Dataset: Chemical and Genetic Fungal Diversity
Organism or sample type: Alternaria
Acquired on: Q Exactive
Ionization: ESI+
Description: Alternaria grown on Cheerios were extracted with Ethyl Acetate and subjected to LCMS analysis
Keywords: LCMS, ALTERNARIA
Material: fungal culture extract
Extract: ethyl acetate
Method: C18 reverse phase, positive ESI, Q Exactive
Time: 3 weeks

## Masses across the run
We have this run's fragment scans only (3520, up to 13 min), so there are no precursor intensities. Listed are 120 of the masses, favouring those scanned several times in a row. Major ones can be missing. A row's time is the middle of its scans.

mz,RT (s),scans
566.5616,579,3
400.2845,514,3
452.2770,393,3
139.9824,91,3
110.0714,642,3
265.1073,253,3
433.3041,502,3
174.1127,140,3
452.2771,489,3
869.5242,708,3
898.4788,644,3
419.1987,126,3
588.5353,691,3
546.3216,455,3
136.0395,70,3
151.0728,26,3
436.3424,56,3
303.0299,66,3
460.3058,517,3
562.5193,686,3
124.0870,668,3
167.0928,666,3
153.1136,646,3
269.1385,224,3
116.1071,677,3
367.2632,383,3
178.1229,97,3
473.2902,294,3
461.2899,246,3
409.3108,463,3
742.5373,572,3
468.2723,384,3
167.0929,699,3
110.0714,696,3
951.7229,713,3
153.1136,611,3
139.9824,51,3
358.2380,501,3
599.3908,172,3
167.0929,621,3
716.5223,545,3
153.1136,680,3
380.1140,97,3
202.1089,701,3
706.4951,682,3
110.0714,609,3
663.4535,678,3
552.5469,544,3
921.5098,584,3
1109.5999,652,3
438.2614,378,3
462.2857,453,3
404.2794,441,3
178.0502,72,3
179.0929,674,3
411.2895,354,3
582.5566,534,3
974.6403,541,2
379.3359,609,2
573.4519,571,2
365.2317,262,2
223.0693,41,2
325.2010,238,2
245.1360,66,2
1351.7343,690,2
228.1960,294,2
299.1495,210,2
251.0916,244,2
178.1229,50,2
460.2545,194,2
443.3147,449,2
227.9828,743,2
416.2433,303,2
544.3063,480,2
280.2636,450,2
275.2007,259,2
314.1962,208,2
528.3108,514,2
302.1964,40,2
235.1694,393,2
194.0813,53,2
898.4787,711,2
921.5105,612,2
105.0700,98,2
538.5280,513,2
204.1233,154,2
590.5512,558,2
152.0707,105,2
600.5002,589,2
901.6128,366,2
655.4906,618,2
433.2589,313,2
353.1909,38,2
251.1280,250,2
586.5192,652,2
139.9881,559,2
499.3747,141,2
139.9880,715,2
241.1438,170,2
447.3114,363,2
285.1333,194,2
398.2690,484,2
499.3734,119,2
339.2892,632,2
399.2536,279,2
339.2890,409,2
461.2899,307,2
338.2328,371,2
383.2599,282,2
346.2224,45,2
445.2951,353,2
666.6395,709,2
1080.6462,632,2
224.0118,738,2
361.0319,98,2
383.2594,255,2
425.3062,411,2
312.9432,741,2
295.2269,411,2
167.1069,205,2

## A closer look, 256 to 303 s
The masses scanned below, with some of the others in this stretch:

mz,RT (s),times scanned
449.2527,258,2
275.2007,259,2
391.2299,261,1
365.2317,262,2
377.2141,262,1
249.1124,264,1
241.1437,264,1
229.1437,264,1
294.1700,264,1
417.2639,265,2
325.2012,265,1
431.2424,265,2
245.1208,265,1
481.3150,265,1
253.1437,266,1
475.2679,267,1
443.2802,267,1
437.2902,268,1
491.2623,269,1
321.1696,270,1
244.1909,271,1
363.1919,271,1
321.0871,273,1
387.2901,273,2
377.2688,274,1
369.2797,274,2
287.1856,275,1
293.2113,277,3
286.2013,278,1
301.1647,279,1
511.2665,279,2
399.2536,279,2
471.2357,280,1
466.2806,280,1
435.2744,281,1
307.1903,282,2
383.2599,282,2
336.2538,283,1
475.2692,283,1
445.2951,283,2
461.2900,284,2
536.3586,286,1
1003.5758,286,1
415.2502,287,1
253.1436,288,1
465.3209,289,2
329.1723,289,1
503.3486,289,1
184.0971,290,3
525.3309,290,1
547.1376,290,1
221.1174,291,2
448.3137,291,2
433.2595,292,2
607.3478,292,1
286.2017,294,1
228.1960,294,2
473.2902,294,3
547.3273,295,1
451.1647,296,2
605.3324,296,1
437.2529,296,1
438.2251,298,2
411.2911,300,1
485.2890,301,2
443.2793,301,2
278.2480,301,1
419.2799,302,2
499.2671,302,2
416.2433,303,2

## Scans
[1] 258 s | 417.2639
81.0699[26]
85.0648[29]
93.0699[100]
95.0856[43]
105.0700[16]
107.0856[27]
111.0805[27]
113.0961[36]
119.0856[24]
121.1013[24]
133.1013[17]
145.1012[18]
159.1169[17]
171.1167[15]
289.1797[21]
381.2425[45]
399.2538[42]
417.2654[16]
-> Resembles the [M+H-H2O]+ spectrum of Gitoxigenin (CC12CCC(O)CC1CCC1C2CCC2(C)C(C3=CC(=O)OC3)C(O)CC12O, m/z 373.2373); the precursor differs by +C2H4O. Ion formula C25H37O5+. Treat the relationship as a lead only.
Peaks: 81.0699: C6H9+; 93.0699: C7H9+; 95.0856: C7H11+; 105.0700: C8H9+; 107.0856: C8H11+; 111.0805: C7H11O+; 119.0856: C9H11+; 133.1013: C10H13+; 145.1012: C11H13+; 159.1169: C12H15+; 171.1167: C13H15+; 381.2425: C25H33O3+ (2 H2O lost); 399.2538: C25H35O4+ (H2O lost); 417.2654: C25H37O5+ (precursor)

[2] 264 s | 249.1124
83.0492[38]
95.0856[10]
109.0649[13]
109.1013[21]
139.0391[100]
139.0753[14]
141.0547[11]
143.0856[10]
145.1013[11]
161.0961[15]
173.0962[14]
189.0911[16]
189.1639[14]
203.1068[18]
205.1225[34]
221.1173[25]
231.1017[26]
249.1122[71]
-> Composition C14H17O4+; not identified further.
Peaks: 83.0492: C5H7O+; 95.0856: C7H11+; 109.0649: C7H9O+; 109.1013: C8H13+; 139.0391: C7H7O3+; 139.0753: C8H11O2+; 141.0547: C7H9O3+; 143.0856: C11H11+; 145.1013: C11H13+; 161.0961: C11H13O+ (C3H4O3 lost); 173.0962: C12H13O+ (C2H4O3 lost); 189.0911: C12H13O2+ (C2H4O2 lost); 203.1068: C13H15O2+ (CH2O2 lost); 205.1225: C13H17O2+ (CO2 lost); 221.1173: C13H17O3+ (CO lost); 231.1017: C14H15O3+ (H2O lost); 249.1122: C14H17O4+ (precursor)

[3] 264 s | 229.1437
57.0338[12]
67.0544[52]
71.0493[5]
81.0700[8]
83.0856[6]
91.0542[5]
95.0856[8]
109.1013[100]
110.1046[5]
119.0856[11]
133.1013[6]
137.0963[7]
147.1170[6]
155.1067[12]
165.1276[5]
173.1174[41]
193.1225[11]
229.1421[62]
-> Likely formula C12H20O4 ([M+H]+, ion C12H21O4+).
Peaks: 57.0338: C3H5O+; 67.0544: C5H7+; 71.0493: C4H7O+; 81.0700: C6H9+; 83.0856: C6H11+; 91.0542: C7H7+; 95.0856: C7H11+; 109.1013: C8H13+; 119.0856: C9H11+; 133.1013: C10H13+; 137.0963: C9H13O+ (C3H8O3 lost); 147.1170: C11H15+; 155.1067: C9H15O2+ (C3H6O2 lost); 165.1276: C11H17O+ (CH2O2 + H2O lost); 173.1174: C9H17O3+ (C3H4O lost); 193.1225: C12H17O2+ (2 H2O lost); 229.1421: C12H21O4+ (precursor)

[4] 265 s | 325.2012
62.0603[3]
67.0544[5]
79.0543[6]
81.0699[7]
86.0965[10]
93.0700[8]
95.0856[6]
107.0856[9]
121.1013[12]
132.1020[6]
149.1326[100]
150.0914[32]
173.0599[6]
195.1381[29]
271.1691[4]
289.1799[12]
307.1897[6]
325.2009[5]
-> Composition C18H29O5+; not identified further.
Peaks: 67.0544: C5H7+; 79.0543: C6H7+; 81.0699: C6H9+; 93.0700: C7H9+; 95.0856: C7H11+; 107.0856: C8H11+; 149.1326: C11H17+; 173.0599: C11H9O2+; 195.1381: C12H19O2+; 271.1691: C18H23O2+ (3 H2O lost); 289.1799: C18H25O3+ (2 H2O lost); 307.1897: C18H27O4+ (H2O lost); 325.2009: C18H29O5+ (precursor)

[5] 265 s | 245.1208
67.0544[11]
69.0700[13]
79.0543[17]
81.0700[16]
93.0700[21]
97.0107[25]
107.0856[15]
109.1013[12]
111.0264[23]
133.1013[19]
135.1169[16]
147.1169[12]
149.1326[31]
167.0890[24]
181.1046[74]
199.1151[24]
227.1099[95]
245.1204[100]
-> Composition C12H21O3S+; not identified further.
Peaks: 67.0544: C5H7+; 69.0700: C5H9+; 79.0543: C6H7+; 81.0700: C6H9+; 93.0700: C7H9+; 97.0107: C5H5S+; 107.0856: C8H11+; 109.1013: C8H13+; 111.0264: C6H7S+; 133.1013: C10H13+; 135.1169: C10H15+; 147.1169: C11H15+; 149.1326: C11H17+ (CH4O3S lost); 167.0890: C10H15S+ (C2H6O3 lost); 181.1046: C11H17S+ (CH2O2 + H2O lost); 199.1151: C11H19OS+ (CH2O2 lost); 227.1099: C12H19O2S+ (H2O lost); 245.1204: C12H21O3S+ (precursor)

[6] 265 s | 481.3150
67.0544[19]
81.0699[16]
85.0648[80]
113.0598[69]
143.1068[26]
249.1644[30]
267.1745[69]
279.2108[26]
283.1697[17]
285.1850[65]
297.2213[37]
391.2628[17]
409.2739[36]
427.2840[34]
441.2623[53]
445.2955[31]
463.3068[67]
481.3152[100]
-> Likely formula C27H44O7 ([M+H]+, ion C27H45O7+). Class: Steroids and steroid derivatives.
Peaks: 67.0544: C5H7+; 81.0699: C6H9+; 85.0648: C5H9O+; 113.0598: C6H9O2+; 143.1068: C8H15O2+; 249.1644: C19H21+; 391.2628: C27H35O2+; 409.2739: C27H37O3+; 427.2840: C27H39O4+ (3 H2O lost); 445.2955: C27H41O5+ (2 H2O lost); 463.3068: C27H43O6+ (H2O lost); 481.3152: C27H45O7+ (precursor)

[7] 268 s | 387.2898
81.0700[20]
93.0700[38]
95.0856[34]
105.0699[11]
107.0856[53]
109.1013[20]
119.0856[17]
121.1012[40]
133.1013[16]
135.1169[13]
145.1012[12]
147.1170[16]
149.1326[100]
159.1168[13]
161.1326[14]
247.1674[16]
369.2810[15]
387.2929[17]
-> Best ion formula, uncertain: C25H39O3+.
Peaks: 81.0700: C6H9+; 93.0700: C7H9+; 95.0856: C7H11+; 105.0699: C8H9+; 107.0856: C8H11+; 109.1013: C8H13+; 119.0856: C9H11+; 133.1013: C10H13+; 135.1169: C10H15+; 145.1012: C11H13+; 147.1170: C11H15+; 149.1326: C11H17+; 159.1168: C12H15+; 161.1326: C12H17+; 387.2929: C25H39O3+ (precursor)

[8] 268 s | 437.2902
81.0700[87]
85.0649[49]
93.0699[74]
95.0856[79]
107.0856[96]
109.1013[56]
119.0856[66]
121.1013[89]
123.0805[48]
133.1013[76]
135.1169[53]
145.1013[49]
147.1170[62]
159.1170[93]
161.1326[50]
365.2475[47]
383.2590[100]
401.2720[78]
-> Best ion formula, uncertain: C25H41O6+.
Peaks: 81.0700: C6H9+; 85.0649: C5H9O+; 93.0699: C7H9+; 95.0856: C7H11+; 107.0856: C8H11+; 109.1013: C8H13+; 119.0856: C9H11+; 123.0805: C8H11O+; 133.1013: C10H13+; 135.1169: C10H15+; 145.1013: C11H13+; 147.1170: C11H15+; 159.1170: C12H15+; 161.1326: C12H17+; 365.2475: C25H33O2+; 383.2590: C25H35O3+ (3 H2O lost)

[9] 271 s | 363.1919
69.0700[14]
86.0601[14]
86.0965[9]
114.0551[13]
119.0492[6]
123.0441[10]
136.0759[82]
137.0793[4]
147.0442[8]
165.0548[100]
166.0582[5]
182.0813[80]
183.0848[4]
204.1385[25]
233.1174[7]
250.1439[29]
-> Likely formula C19H26N2O5 ([M+H]+, ion C19H27N2O5+). Class: Carboxylic acids and derivatives.
Peaks: 69.0700: C5H9+; 86.0601: C4H8NO+; 86.0965: C5H12N+; 114.0551: C5H8NO2+; 119.0492: C8H7O+; 123.0441: C7H7O2+; 136.0759: C8H10NO+; 147.0442: C9H7O2+; 165.0548: C9H9O3+; 182.0813: C9H12NO3+; 204.1385: C13H18NO+; 233.1174: C14H17O3+; 250.1439: C14H20NO3+
Ranked candidates for C19H26N2O5 [M+H]+: CC(=O)NC(C)C(=O)NC(Cc1ccc(OCC=C(C)C)cc1)C(=O)O (in silico) (21%); something else (79%)

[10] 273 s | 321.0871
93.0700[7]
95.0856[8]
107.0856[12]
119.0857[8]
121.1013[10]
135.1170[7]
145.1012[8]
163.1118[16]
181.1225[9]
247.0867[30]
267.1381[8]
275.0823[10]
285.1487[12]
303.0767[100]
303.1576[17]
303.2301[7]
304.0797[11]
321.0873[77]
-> Likely formula C18H12N2O4 ([M+H]+, ion C18H13N2O4+).
Peaks: 247.0867: C16H11N2O+ (C2H2O3 lost); 275.0823: C17H11N2O2+ (CH2O2 lost); 303.0767: C18H11N2O3+ (H2O lost); 321.0873: C18H13N2O4+ (precursor)

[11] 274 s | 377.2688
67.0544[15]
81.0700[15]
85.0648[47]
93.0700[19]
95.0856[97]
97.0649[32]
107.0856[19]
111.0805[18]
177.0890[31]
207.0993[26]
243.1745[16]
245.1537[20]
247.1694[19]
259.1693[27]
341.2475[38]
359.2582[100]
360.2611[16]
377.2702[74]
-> Composition C23H37O4+; not identified further.
Peaks: 67.0544: C5H7+; 81.0700: C6H9+; 85.0648: C5H9O+; 93.0700: C7H9+; 95.0856: C7H11+; 97.0649: C6H9O+; 107.0856: C8H11+; 111.0805: C7H11O+; 243.1745: C17H23O+; 245.1537: C16H21O2+; 247.1694: C16H23O2+; 259.1693: C17H23O2+; 341.2475: C23H33O2+ (2 H2O lost); 359.2582: C23H35O3+ (H2O lost); 377.2702: C23H37O4+ (precursor)

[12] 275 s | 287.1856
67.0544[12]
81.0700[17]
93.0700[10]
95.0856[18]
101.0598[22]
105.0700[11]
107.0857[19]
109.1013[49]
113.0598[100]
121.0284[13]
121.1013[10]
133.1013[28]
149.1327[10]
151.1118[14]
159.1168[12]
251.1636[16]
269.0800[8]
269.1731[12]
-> Best ion formula, uncertain: C15H27O5+.
Peaks: 67.0544: C5H7+; 81.0700: C6H9+; 93.0700: C7H9+; 95.0856: C7H11+; 101.0598: C5H9O2+; 105.0700: C8H9+; 107.0857: C8H11+; 109.1013: C8H13+; 113.0598: C6H9O2+; 121.0284: C7H5O2+; 133.1013: C10H13+; 149.1327: C11H17+; 151.1118: C10H15O+; 159.1168: C12H15+; 251.1636: C15H23O3+ (2 H2O lost)

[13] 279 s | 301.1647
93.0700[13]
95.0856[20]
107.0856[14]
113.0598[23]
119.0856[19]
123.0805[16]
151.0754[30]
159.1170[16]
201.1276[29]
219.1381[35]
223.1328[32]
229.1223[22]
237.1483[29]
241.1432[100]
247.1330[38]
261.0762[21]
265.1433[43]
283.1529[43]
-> Composition C15H25O6+; not identified further.
Peaks: 93.0700: C7H9+; 95.0856: C7H11+; 107.0856: C8H11+; 113.0598: C6H9O2+; 119.0856: C9H11+; 123.0805: C8H11O+; 151.0754: C9H11O2+; 159.1170: C12H15+; 201.1276: C14H17O+; 219.1381: C14H19O2+; 223.1328: C13H19O3+ (C2H6O3 lost); 229.1223: C15H17O2+; 237.1483: C14H21O3+ (CH2O2 + H2O lost); 241.1432: C13H21O4+ (C2H4O2 lost); 247.1330: C15H19O3+ (3 H2O lost); 265.1433: C15H21O4+ (2 H2O lost)

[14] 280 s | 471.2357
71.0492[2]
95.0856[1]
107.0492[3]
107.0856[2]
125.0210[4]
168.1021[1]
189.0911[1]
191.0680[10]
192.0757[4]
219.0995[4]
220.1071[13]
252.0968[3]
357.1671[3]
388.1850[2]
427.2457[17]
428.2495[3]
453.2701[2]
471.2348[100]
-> Likely formula C25H36O7 ([M+Na]+, ion C25H36NaO7+).
Peaks: 71.0492: C4H7O+; 95.0856: C7H11+; 107.0492: C7H7O+; 107.0856: C8H11+; 125.0210: C4H6NaO3+; 189.0911: C12H13O2+; 191.0680: C9H12NaO3+; 219.0995: C11H16NaO3+; 357.1671: C19H26NaO5+; 388.1850: C20H29NaO6+•; 427.2457: C24H36NaO5+ (CO2 lost); 471.2348: C25H36NaO7+ (precursor)

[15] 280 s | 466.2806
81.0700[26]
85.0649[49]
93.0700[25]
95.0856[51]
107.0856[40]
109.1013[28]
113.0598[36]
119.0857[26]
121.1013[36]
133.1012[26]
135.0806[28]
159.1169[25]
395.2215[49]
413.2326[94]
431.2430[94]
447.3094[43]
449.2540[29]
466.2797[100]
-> Appears at about the same time as scan 14, and the two masses fit one molecule, C25H36O7, as [M+Na]+ there and [M+NH4]+ here. So this ion is probably C25H40NO7+.
Peaks: 81.0700: C6H9+; 85.0649: C5H9O+; 93.0700: C7H9+; 95.0856: C7H11+; 107.0856: C8H11+; 109.1013: C8H13+; 113.0598: C6H9O2+; 119.0857: C9H11+; 133.1012: C10H13+; 135.0806: C9H11O+; 159.1169: C12H15+; 395.2215: C25H31O4+; 413.2326: C25H33O5+ (2 H2O + NH3 lost); 431.2430: C25H35O6+ (H2O + NH3 lost); 449.2540: C25H37O7+ (NH3 lost); 466.2797: C25H40NO7+ (precursor)

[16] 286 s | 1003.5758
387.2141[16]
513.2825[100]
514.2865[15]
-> Best ion formula, uncertain: C56H84NaO14+.
Peaks: 387.2141: C21H32NaO5+; 513.2825: C28H42NaO7+

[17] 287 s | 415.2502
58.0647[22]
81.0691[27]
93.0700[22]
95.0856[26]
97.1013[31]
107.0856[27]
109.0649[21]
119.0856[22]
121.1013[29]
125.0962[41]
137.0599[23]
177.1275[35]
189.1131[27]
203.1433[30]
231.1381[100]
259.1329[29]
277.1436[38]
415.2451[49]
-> Fragments with one fitting formula: 125.0962 C8H13O+, 119.0856 C9H11+, 109.0649 C7H9O+, 107.0856 C8H11+, 97.1013 C7H13+, 95.0856 C7H11+, 93.0700 C7H9+, 58.0647 C3H8N+.

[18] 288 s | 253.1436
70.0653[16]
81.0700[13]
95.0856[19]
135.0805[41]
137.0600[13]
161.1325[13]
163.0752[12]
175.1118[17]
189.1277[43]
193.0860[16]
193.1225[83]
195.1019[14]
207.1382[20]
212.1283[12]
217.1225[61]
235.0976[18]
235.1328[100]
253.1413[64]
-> Precursor loses H2O to 235.1328, 2 H2O to 217.1225, C2H4O2 to 193.1225, CH2O2 + H2O to 189.1277. Fragments with one fitting formula: 161.1325 C12H17+, 137.0600 C8H9O2+, 135.0805 C9H11O+, 95.0856 C7H11+, 81.0700 C6H9+, 70.0653 C4H8N+.

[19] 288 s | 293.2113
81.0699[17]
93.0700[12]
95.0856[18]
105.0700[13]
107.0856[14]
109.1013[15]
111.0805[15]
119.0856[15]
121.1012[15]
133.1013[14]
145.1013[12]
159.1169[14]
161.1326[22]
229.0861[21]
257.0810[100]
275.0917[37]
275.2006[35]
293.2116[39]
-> Composition C18H29O3+; not identified further.
Peaks: 81.0699: C6H9+; 93.0700: C7H9+; 95.0856: C7H11+; 105.0700: C8H9+; 107.0856: C8H11+; 109.1013: C8H13+; 111.0805: C7H11O+; 119.0856: C9H11+; 133.1013: C10H13+; 145.1013: C11H13+; 159.1169: C12H15+; 161.1326: C12H17+; 275.2006: C18H27O2+ (H2O lost); 293.2116: C18H29O3+ (precursor)

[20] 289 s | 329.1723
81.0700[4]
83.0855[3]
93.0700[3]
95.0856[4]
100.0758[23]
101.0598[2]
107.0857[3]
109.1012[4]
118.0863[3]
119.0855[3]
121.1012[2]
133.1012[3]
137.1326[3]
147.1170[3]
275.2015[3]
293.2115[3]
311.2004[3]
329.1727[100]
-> Likely formula C18H26O4 ([M+Na]+, ion C18H26NaO4+). This scan alone may not settle the call.
Peaks: 81.0700: C6H9+; 83.0855: C6H11+; 93.0700: C7H9+; 95.0856: C7H11+; 101.0598: C5H9O2+; 107.0857: C8H11+; 109.1012: C8H13+; 119.0855: C9H11+; 133.1012: C10H13+; 137.1326: C10H17+; 147.1170: C11H15+; 329.1727: C18H26NaO4+ (precursor)

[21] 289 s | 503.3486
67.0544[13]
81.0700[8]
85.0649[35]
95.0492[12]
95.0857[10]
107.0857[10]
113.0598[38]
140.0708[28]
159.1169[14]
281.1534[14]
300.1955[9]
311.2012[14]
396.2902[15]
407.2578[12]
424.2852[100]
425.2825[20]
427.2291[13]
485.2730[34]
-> Best ion formula, uncertain: C29H47N2O5+. This scan alone may not settle the call.
Peaks: 67.0544: C5H7+; 81.0700: C6H9+; 85.0649: C5H9O+; 95.0492: C6H7O+; 95.0857: C7H11+; 107.0857: C8H11+; 113.0598: C6H9O2+; 140.0708: C7H10NO2+; 159.1169: C12H15+; 300.1955: C19H26NO2+; 311.2012: C21H27O2+; 396.2902: C26H38NO2+; 407.2578: C27H35O3+; 424.2852: C27H38NO3+

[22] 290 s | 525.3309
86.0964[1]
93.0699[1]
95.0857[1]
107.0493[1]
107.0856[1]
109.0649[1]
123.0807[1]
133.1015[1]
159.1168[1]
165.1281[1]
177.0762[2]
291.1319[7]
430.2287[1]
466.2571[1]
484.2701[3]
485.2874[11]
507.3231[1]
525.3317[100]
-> Best ion formula, uncertain: C29H46N2NaO5+. Another ion of the same compound would help confirm this.

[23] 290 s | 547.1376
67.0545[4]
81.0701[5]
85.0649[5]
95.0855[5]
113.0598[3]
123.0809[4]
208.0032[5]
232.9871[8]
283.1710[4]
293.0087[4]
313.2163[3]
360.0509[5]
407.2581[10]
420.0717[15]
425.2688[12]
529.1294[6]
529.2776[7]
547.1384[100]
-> Fragments with one fitting formula: 123.0809 C8H11O+, 113.0598 C6H9O2+, 95.0855 C7H11+, 85.0649 C5H9O+, 81.0701 C6H9+, 67.0545 C5H7+.

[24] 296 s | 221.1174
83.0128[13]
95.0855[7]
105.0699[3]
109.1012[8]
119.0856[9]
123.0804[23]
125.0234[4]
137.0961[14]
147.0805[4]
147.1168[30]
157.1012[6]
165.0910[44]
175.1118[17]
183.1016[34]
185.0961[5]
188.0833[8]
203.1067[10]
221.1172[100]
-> Composition C13H17O3+; not identified further. May be an in-source fragment.
Peaks: 83.0128: C4H3O2+; 95.0855: C7H11+; 105.0699: C8H9+; 109.1012: C8H13+; 119.0856: C9H11+; 123.0804: C8H11O+ (C5H6O2 lost); 125.0234: C6H5O3+ (C7H12 lost); 137.0961: C9H13O+ (C4H4O2 lost); 147.0805: C10H11O+ (C3H6O2 lost); 147.1168: C11H15+ (C2H2O3 lost); 157.1012: C12H13+ (CH2O2 + H2O lost); 165.0910: C10H13O2+ (C3H4O lost); 175.1118: C12H15O+ (CH2O2 lost); 183.1016: C10H15O3+ (C3H2 lost); 185.0961: C13H13O+ (2 H2O lost); 188.0833: C12H12O2+•; 203.1067: C13H15O2+ (H2O lost); 221.1172: C13H17O3+ (precursor)

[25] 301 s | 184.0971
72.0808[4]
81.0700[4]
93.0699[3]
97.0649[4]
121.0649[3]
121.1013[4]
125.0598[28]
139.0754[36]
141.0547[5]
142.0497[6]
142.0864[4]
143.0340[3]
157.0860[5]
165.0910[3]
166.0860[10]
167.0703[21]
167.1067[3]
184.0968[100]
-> Likely formula C9H13NO3 ([M+H]+, ion C9H14NO3+).
Peaks: 72.0808: C4H10N+; 81.0700: C6H9+; 93.0699: C7H9+ (C2H5NO3 lost); 97.0649: C6H9O+ (C3H5NO2 lost); 121.0649: C8H9O+ (CH5NO2 lost); 125.0598: C7H9O2+ (C2H5NO lost); 139.0754: C8H11O2+ (CH3NO lost); 141.0547: C7H9O3+ (C2H5N lost); 142.0497: C6H8NO3+ (C3H6 lost); 142.0864: C7H12NO2+ (C2H2O lost); 157.0860: C8H13O3+ (HCN lost); 166.0860: C9H12NO2+ (H2O lost); 167.0703: C9H11O3+ (NH3 lost); 184.0968: C9H14NO3+ (precursor)
Ranked candidates for C9H13NO3 [M+H]+: 3-Aipta, CC(=O)C1=C(O)C(C(C)C)NC1=O (20%); something else (80%)

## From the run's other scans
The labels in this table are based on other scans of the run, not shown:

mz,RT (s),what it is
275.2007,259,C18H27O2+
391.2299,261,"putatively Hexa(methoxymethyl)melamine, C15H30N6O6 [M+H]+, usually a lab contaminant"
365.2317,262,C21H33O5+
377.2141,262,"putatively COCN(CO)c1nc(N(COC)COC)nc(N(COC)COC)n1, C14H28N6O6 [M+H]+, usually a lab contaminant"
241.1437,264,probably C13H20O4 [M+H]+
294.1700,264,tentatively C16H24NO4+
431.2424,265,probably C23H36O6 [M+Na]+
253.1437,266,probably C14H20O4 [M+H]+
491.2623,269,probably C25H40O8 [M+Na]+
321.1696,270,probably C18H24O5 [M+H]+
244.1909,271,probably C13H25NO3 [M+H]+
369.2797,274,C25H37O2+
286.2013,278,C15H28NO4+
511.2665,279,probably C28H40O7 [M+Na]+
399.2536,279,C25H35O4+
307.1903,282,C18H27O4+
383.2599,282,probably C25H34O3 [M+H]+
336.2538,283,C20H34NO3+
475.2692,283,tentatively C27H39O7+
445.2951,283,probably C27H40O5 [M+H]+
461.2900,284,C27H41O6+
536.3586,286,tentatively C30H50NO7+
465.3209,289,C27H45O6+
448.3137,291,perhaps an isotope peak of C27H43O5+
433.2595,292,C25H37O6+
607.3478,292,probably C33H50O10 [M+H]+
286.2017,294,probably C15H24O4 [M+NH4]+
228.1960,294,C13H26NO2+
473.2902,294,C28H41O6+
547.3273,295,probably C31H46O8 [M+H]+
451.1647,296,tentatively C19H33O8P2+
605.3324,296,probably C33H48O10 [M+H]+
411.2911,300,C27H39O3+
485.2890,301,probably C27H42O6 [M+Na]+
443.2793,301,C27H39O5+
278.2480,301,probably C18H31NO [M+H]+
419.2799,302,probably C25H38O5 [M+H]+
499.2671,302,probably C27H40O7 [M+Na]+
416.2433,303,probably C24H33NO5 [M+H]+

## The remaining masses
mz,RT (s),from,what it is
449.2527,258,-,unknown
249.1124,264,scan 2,C14H17O4+
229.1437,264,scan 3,probably C12H20O4 [M+H]+
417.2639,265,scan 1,C25H37O5+
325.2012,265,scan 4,C18H29O5+
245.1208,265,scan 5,C12H21O3S+
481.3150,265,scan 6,probably C27H44O7 [M+H]+
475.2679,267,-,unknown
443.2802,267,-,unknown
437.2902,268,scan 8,tentatively C25H41O6+
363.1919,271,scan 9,probably C19H26N2O5 [M+H]+
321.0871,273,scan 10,probably C18H12N2O4 [M+H]+
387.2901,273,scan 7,tentatively C25H39O3+
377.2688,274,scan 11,C23H37O4+
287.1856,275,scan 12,tentatively C15H27O5+
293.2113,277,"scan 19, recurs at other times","C18H29O3+ (perhaps background, or a peak's tail)"
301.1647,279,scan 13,C15H25O6+
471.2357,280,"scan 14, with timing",probably [M+Na]+ of the molecule that gives 466.2806 (C25H36O7)
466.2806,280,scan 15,probably C25H36O7 [M+NH4]+
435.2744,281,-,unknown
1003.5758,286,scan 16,tentatively C56H84NaO14+
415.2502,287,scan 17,unknown
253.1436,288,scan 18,unknown
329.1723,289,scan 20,probably C18H26O4 [M+Na]+
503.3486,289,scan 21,tentatively C29H47N2O5+
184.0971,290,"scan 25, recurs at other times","probably C9H13NO3 [M+H]+ (perhaps background, or a peak's tail)"
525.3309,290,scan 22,tentatively C29H46N2NaO5+
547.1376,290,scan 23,unknown
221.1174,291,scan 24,C13H17O3+
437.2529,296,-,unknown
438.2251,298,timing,probably [M+Na]+ of the molecule that gives 416.2433 (C24H33NO5)

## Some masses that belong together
- At 280 s, 2 masses probably come from one molecule, C25H36O7: 466.2806 [M+NH4]+ and 471.2357 [M+Na]+.
- At 303 s, 2 masses probably come from one molecule, C24H33NO5: 416.2433 [M+H]+ and 438.2251 [M+Na]+.